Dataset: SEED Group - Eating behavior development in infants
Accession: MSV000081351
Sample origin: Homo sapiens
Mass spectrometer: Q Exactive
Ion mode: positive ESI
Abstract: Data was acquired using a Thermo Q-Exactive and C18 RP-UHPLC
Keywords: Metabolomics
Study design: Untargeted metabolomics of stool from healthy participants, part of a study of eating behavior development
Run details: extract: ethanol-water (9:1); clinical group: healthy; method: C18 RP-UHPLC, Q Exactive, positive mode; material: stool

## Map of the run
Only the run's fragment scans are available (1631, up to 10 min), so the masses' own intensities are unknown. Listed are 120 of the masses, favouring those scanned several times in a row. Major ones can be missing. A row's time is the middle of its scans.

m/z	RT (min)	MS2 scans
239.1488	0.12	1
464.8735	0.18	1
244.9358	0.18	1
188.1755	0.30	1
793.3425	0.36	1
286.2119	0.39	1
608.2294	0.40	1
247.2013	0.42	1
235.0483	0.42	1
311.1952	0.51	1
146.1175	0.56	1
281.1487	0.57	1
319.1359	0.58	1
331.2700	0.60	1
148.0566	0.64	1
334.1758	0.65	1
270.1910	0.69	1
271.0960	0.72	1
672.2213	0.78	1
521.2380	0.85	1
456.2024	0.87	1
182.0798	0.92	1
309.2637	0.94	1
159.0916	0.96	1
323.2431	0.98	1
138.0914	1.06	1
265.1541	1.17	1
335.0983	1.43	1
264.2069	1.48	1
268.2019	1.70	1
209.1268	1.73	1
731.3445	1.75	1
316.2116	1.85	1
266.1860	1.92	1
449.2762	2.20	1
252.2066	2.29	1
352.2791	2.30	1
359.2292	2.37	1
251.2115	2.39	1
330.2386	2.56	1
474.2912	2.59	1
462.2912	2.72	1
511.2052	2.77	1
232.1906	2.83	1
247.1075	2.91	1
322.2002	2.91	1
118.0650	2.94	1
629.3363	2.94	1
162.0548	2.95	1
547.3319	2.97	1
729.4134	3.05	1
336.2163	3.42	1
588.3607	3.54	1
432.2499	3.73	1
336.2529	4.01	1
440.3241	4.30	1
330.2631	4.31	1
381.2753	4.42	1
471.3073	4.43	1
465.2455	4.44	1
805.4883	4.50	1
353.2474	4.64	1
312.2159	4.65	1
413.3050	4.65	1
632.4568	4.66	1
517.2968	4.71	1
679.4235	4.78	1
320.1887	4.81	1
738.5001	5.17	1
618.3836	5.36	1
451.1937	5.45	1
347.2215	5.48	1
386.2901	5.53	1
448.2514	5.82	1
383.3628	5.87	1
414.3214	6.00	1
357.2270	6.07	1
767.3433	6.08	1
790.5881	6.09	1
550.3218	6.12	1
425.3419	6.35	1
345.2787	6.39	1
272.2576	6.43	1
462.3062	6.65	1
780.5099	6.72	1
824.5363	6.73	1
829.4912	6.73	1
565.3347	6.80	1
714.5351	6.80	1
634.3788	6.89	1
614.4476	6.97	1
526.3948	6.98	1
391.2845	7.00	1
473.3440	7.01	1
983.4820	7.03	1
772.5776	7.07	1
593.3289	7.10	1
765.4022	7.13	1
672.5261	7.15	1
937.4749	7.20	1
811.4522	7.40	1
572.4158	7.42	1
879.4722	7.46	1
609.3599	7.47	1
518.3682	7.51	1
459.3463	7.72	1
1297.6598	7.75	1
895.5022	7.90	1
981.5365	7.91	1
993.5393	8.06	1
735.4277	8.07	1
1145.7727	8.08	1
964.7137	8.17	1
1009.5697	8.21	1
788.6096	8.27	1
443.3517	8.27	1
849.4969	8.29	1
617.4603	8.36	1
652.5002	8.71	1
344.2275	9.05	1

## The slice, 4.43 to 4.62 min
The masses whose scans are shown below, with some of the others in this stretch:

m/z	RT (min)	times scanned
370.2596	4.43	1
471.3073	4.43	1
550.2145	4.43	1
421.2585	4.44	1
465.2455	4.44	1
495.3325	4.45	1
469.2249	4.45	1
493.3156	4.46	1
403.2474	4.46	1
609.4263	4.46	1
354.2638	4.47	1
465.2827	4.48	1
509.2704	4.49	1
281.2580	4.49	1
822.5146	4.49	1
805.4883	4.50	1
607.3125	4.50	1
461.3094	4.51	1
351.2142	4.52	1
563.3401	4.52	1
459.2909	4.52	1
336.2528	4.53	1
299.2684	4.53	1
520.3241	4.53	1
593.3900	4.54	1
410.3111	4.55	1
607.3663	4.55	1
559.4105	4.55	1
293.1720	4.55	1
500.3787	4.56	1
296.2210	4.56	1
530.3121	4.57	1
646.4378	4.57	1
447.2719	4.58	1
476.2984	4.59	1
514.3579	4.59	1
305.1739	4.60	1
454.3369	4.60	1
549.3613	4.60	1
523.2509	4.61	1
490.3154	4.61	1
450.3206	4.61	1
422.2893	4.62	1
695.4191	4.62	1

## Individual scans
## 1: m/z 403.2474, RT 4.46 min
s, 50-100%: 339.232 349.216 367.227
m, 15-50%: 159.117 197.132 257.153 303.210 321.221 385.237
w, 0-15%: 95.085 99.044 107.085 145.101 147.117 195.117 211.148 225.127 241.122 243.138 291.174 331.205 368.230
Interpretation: [M+H]+ of Dehydrocholic acid (C24H34O5); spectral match. CC(CCC(=O)O)C1CCC2C3C(=O)CC4CC(=O)CCC4(C)C3CC(=O)C12C. (Lipids and lipid-like molecules / Steroids and steroid derivatives).
Peaks:
107.085 C8H11+
145.101 C11H13+
147.117 C11H15+
159.117 C12H15+
195.117 C15H15+
197.132 C15H17+
211.148 C16H19+
225.127 C16H17O+
241.122 C16H17O2+
243.138 C16H19O2+
257.153 C17H21O2+
291.174 C21H23O+
303.210 C23H27+
321.221 C23H29O+
331.205 C24H27O+
339.232 C23H31O2+ (loss of CH2O2 + H2O)
349.216 C24H29O2+ (loss of 3 H2O)
367.227 C24H31O3+ (loss of 2 H2O)
385.237 C24H33O4+ (loss of H2O)

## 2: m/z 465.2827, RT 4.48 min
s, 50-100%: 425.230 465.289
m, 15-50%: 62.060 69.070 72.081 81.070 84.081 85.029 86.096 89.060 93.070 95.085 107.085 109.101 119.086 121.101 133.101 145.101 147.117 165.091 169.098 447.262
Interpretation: By mass alone: 147.117 C11H15+, 145.101 C11H13+, 119.086 C9H11+, 109.101 C8H13+, 107.085 C8H11+, 95.085 C7H11+, 93.070 C7H9+, 89.060 C4H9O2+, 86.096 C5H12N+, 85.029 C4H5O2+, 84.081 C5H10N+, 81.070 C6H9+, 72.081 C4H10N+, 69.070 C5H9+, 62.060 C2H8NO+.

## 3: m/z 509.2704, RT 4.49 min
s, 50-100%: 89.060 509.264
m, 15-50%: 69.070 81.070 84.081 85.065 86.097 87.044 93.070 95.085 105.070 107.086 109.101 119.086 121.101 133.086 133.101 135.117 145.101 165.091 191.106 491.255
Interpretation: Ranked ion formulas (unconfirmed): C22H41N2O11+, score 0.29. By mass alone: 145.101 C11H13+, 135.117 C10H15+, 119.086 C9H11+, 109.101 C8H13+, 107.086 C8H11+, 105.070 C8H9+, 95.085 C7H11+, 93.070 C7H9+, 89.060 C4H9O2+, 87.044 C4H7O2+, 86.097 C5H12N+, 84.081 C5H10N+, 81.070 C6H9+, 69.070 C5H9+.

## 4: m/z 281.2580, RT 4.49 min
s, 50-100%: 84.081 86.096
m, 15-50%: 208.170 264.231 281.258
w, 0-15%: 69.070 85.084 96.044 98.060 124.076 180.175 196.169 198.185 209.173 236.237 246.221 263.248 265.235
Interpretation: Ion formula C17H33N2O+; adduct and structure open.
Peaks:
84.081 C5H10N+
86.096 C5H12N+
124.076 C7H10NO+
198.185 C12H24NO+ (loss of C5H9N)
208.170 C13H22NO+ (loss of C4H11N)
263.248 C17H31N2+ (loss of H2O)
264.231 C17H30NO+ (loss of NH3)
281.258 C17H33N2O+ precursor

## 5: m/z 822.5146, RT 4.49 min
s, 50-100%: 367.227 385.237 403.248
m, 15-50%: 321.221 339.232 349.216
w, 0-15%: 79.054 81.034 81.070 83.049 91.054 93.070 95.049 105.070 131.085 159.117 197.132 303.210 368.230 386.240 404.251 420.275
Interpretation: Appears at about the same time as scan 1, and together they fit one molecule, C24H34O5, as [M+H]+ there and [2M+NH4]+ here. [2M+NH4]+ of C24H34O5; a weak lead is Dehydrocholic acid, CC(CCC(=O)O)C1CCC2C3C(=O)CC4CC(=O)CCC4(C)C3CC(=O)C12C or something close to it. Another ion of the same compound would help confirm this.
Peaks:
79.054 C6H7+
81.034 C5H5O+
81.070 C6H9+
83.049 C5H7O+
91.054 C7H7+
93.070 C7H9+
95.049 C6H7O+
105.070 C8H9+
131.085 C10H11+
159.117 C12H15+
197.132 C15H17+
303.210 C23H27+
321.221 C23H29O+
339.232 C23H31O2+
349.216 C24H29O2+
367.227 C24H31O3+
385.237 C24H33O4+
403.248 C24H35O5+
420.275 C24H38NO5+

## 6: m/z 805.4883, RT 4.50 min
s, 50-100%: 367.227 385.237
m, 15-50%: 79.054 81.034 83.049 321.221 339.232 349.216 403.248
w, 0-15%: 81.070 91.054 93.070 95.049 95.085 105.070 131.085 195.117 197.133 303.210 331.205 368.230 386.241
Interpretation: Elutes with scan 1, and the two masses fit one molecule, C24H34O5, as [M+H]+ there and [2M+H]+ here. That would make the ion C48H69O10+.
Peaks:
79.054 C6H7+
81.034 C5H5O+
81.070 C6H9+
83.049 C5H7O+
91.054 C7H7+
93.070 C7H9+
95.049 C6H7O+
95.085 C7H11+
105.070 C8H9+
131.085 C10H11+
195.117 C15H15+
197.133 C15H17+
303.210 C23H27+
321.221 C23H29O+
331.205 C24H27O+
339.232 C23H31O2+
349.216 C24H29O2+
367.227 C24H31O3+
385.237 C24H33O4+
403.248 C24H35O5+

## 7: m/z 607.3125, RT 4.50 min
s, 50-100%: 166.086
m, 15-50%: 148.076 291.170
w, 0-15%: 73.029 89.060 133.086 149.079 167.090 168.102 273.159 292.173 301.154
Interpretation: Tentative composition C33H43N4O7+. Likely class: Tetrapyrroles and derivatives.
Peaks:
148.076 C9H10NO+
166.086 C9H12NO2+
273.159 C16H21N2O2+
291.170 C16H23N2O3+

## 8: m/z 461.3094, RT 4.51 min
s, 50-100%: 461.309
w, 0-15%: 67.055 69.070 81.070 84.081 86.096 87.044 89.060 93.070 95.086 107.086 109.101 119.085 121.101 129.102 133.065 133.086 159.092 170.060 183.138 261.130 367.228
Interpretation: By mass alone: 159.092 C10H11N2+, 119.085 C9H11+, 109.101 C8H13+, 107.086 C8H11+, 95.086 C7H11+, 93.070 C7H9+, 89.060 C4H9O2+, 87.044 C4H7O2+, 86.096 C5H12N+, 84.081 C5H10N+, 81.070 C6H9+, 69.070 C5H9+, 67.055 C5H7+.

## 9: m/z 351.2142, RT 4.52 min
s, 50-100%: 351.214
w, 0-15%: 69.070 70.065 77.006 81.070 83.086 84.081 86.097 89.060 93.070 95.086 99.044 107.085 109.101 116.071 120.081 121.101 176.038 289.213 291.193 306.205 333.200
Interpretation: Mass differences fit C2H4O2 to 291.193. By mass alone: 120.081 C8H10N+, 116.071 C5H10NO2+, 109.101 C8H13+, 107.085 C8H11+, 99.044 C5H7O2+, 95.086 C7H11+, 93.070 C7H9+, 89.060 C4H9O2+, 86.097 C5H12N+, 84.081 C5H10N+, 83.086 C6H11+, 81.070 C6H9+, 70.065 C4H8N+, 69.070 C5H9+.

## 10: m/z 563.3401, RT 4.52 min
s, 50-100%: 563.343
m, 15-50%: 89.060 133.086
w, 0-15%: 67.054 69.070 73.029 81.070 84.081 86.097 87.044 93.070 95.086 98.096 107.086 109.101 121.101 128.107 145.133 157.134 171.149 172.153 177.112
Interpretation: Ranked ion formulas (unconfirmed): C24H47N6O9+, score 0.13. By mass alone: 157.134 C8H17N2O+, 128.107 C7H14NO+, 109.101 C8H13+, 107.086 C8H11+, 98.096 C6H12N+, 95.086 C7H11+, 93.070 C7H9+, 89.060 C4H9O2+, 87.044 C4H7O2+, 86.097 C5H12N+, 84.081 C5H10N+, 81.070 C6H9+, 73.029 C3H5O2+, 69.070 C5H9+, 67.054 C5H7+.

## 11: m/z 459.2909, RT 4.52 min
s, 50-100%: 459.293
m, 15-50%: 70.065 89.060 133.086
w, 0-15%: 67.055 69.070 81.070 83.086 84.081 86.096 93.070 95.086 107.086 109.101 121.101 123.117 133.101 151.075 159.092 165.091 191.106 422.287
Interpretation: By mass alone: 159.092 C10H11N2+, 123.117 C9H15+, 109.101 C8H13+, 107.086 C8H11+, 95.086 C7H11+, 93.070 C7H9+, 89.060 C4H9O2+, 86.096 C5H12N+, 84.081 C5H10N+, 83.086 C6H11+, 81.070 C6H9+, 70.065 C4H8N+, 69.070 C5H9+, 67.055 C5H7+.

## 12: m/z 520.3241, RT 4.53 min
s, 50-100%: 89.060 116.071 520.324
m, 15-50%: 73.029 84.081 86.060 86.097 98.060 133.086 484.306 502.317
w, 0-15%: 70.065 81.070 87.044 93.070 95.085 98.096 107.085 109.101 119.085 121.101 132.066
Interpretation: Tentative composition C29H46NO7+. A better scan would help confirm this.
Peaks:
70.065 C4H8N+
73.029 C3H5O2+
81.070 C6H9+
84.081 C5H10N+
86.060 C4H8NO+
86.097 C5H12N+
87.044 C4H7O2+
93.070 C7H9+
95.085 C7H11+
98.060 C5H8NO+
98.096 C6H12N+
107.085 C8H11+
109.101 C8H13+
116.071 C5H10NO2+
119.085 C9H11+
132.066 C5H10NO3+
484.306 C29H42NO5+ (loss of 2 H2O)
502.317 C29H44NO6+ (loss of H2O)
520.324 C29H46NO7+ precursor

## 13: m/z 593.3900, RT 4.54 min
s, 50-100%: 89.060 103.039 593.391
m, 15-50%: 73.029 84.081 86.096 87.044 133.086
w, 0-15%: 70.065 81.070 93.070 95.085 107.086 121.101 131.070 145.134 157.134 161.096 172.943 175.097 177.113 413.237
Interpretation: Ranked ion formulas (unconfirmed): C31H53N4O7+, score 0.34. By mass alone: 157.134 C8H17N2O+, 145.134 C7H17N2O+, 107.086 C8H11+, 103.039 C4H7O3+, 95.085 C7H11+, 93.070 C7H9+, 89.060 C4H9O2+, 87.044 C4H7O2+, 86.096 C5H12N+, 84.081 C5H10N+, 81.070 C6H9+, 73.029 C3H5O2+, 70.065 C4H8N+.

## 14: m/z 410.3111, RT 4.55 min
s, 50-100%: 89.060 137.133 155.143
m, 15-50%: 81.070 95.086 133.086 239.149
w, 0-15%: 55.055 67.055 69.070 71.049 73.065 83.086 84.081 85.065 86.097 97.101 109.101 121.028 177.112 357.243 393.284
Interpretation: Ion C20H44NO7+, likely [M+NH4]+ of C20H40O7; structure open.
Peaks:
55.055 C4H7+
67.055 C5H7+
69.070 C5H9+
71.049 C4H7O+
73.065 C4H9O+
81.070 C6H9+
83.086 C6H11+
85.065 C5H9O+
89.060 C4H9O2+
95.086 C7H11+
97.101 C7H13+
109.101 C8H13+
121.028 C7H5O2+
137.133 C10H17+
155.143 C10H19O+
177.112 C8H17O4+
239.149 C10H23O6+
393.284 C20H41O7+ (loss of NH3)

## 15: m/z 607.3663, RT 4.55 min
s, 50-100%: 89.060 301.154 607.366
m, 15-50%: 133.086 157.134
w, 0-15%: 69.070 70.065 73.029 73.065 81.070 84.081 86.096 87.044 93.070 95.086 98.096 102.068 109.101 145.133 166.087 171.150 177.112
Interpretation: By mass alone: 171.150 C9H19N2O+, 157.134 C8H17N2O+, 109.101 C8H13+, 98.096 C6H12N+, 95.086 C7H11+, 93.070 C7H9+, 89.060 C4H9O2+, 87.044 C4H7O2+, 86.096 C5H12N+, 84.081 C5H10N+, 81.070 C6H9+, 73.065 C4H9O+, 73.029 C3H5O2+, 70.065 C4H8N+, 69.070 C5H9+.

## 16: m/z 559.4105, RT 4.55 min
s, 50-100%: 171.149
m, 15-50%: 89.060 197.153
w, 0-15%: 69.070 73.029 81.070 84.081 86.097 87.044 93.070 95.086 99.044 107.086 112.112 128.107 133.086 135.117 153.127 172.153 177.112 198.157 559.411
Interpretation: By mass alone: 112.112 C7H14N+, 89.060 C4H9O2+.

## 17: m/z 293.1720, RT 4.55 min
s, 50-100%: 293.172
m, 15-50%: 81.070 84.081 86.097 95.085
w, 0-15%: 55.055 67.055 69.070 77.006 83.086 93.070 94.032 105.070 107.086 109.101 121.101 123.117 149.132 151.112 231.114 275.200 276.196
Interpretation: By mass alone: 149.132 C11H17+, 123.117 C9H15+, 109.101 C8H13+, 107.086 C8H11+, 95.085 C7H11+, 93.070 C7H9+, 86.097 C5H12N+, 84.081 C5H10N+, 83.086 C6H11+, 81.070 C6H9+, 69.070 C5H9+, 67.055 C5H7+, 55.055 C4H7+.

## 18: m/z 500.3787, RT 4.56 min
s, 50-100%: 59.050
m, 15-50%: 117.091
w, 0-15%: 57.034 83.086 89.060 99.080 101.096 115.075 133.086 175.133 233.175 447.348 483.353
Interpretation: [M+NH4]+ of C24H50O9, probably PPG (8), CC(O)COC(C)COC(C)COC(C)COC(C)COC(C)COC(C)COC(C)CO. Likely class: Organooxygen compounds.
Peaks:
57.034 C3H5O+
59.050 C3H7O+
117.091 C6H13O2+
175.133 C9H19O3+
233.175 C12H25O4+
Chance of each structure for C24H50O9 [M+NH4]+:
72% PPG (8), CC(O)COC(C)COC(C)COC(C)COC(C)COC(C)COC(C)COC(C)CO
6% CC(O)COC(C)COC(C)COC(C)COCC(C)OCC(C)OCC(C)OCC(C)O
22% something else

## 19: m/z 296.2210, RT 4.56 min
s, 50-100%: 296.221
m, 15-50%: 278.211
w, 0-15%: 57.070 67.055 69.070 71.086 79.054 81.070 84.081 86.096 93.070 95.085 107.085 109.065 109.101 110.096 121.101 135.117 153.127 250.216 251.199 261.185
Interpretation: Ion formula C17H30NO3+; adduct and structure open.
Peaks:
57.070 C4H9+
67.055 C5H7+
69.070 C5H9+
71.086 C5H11+
79.054 C6H7+
81.070 C6H9+
84.081 C5H10N+
86.096 C5H12N+
93.070 C7H9+
95.085 C7H11+
107.085 C8H11+
109.065 C7H9O+
109.101 C8H13+
110.096 C7H12N+
135.117 C10H15+
153.127 C10H17O+
250.216 C16H28NO+ (loss of CH2O2)
261.185 C17H25O2+ (loss of H2O + NH3)
278.211 C17H28NO2+ (loss of H2O)
296.221 C17H30NO3+ precursor

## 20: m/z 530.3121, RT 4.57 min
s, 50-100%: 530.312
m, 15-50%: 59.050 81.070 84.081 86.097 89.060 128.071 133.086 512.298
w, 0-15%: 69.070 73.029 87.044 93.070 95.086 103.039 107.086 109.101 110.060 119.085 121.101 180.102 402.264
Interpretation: Tentative composition C27H48NO7S+. A better scan would help confirm this.
Peaks:
59.050 C3H7O+
69.070 C5H9+
73.029 C3H5O2+
81.070 C6H9+
87.044 C4H7O2+
93.070 C7H9+
95.086 C7H11+
103.039 C4H7O3+
107.086 C8H11+
109.101 C8H13+
119.085 C9H11+
180.102 C10H14NO2+
402.264 C24H36NO4+
530.312 C27H48NO7S+ precursor

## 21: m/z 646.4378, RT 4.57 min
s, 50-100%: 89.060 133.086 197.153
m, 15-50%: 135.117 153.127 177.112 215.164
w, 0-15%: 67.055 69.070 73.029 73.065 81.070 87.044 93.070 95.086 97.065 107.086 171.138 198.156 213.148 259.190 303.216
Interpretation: Ion C30H64NO13+, likely [M+NH4]+ of C30H60O13; structure open.
Peaks:
67.055 C5H7+
69.070 C5H9+
73.029 C3H5O2+
73.065 C4H9O+
81.070 C6H9+
87.044 C4H7O2+
89.060 C4H9O2+
93.070 C7H9+
95.086 C7H11+
97.065 C6H9O+
107.086 C8H11+
135.117 C10H15+
153.127 C10H17O+
171.138 C10H19O2+
177.112 C8H17O4+
197.153 C12H21O2+
213.148 C12H21O3+
215.164 C12H23O3+
259.190 C14H27O4+
303.216 C16H31O5+
Chance of each structure for C30H60O13 [M+NH4]+:
12% O=C(CCCCCCCCCO)OCCOCCOCCOCCOCCOCCOCCOCCOCCOCCO (in silico)
88% something else

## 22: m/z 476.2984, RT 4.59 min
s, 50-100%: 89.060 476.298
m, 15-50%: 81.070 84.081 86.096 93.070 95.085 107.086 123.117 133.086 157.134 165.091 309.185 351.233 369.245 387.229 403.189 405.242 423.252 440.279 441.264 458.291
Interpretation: Mass differences fit H2O + NH3 to 441.264, 2 H2O to 440.279. By mass alone: 157.134 C8H17N2O+, 123.117 C9H15+, 107.086 C8H11+, 95.085 C7H11+, 93.070 C7H9+, 89.060 C4H9O2+, 86.096 C5H12N+, 84.081 C5H10N+, 81.070 C6H9+.

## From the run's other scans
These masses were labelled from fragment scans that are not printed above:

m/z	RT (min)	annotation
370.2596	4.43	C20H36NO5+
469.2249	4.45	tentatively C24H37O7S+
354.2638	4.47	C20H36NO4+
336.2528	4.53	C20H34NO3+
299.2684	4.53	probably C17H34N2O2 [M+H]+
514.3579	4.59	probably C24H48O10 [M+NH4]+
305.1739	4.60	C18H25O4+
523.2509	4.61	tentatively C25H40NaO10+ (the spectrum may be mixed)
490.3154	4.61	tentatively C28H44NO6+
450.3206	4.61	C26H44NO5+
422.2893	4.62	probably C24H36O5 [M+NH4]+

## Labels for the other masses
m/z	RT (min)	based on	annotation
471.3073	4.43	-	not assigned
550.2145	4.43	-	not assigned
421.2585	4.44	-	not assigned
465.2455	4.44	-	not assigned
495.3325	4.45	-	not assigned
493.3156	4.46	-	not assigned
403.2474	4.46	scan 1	putatively Dehydrocholic acid, C24H34O5 [M+H]+
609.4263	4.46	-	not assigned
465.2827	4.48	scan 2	not assigned
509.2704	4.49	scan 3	not assigned
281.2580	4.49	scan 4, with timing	probably [M+H-H2O]+ of the molecule that gives 299.2684 (C17H34N2O2)
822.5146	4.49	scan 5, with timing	probably [2M+NH4]+ of the molecule that gives 403.2474 (putatively Dehydrocholic acid)
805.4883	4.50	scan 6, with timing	probably [2M+H]+ of the molecule that gives 403.2474 (putatively Dehydrocholic acid)
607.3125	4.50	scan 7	tentatively C33H43N4O7+
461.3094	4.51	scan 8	not assigned
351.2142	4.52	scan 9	not assigned
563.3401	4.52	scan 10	not assigned
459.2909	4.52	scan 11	not assigned
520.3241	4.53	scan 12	tentatively C29H46NO7+
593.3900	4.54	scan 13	not assigned
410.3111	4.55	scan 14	probably C20H40O7 [M+NH4]+, in a PEG-type series, so probably a contaminant
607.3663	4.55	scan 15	not assigned
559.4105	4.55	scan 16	not assigned
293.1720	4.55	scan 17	not assigned
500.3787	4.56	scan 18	likely PPG (8), C24H50O9 [M+NH4]+, usually a lab contaminant
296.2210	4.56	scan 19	C17H30NO3+
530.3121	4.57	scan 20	tentatively C27H48NO7S+
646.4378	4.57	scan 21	probably C30H60O13 [M+NH4]+
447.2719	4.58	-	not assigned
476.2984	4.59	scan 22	not assigned
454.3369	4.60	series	probably an ethoxylated polymer, one of a series 44.026 Da apart in neutral mass
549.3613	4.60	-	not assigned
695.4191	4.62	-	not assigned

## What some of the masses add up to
- At 4.46 min, 3 masses probably come from one molecule, putatively Dehydrocholic acid (C24H34O5): 403.2474 [M+H]+, 805.4883 [2M+H]+ and 822.5146 [2M+NH4]+.
- At 4.53 min, 2 masses probably come from one molecule, C17H34N2O2: 299.2684 [M+H]+ and 281.2580 [M+H-H2O]+.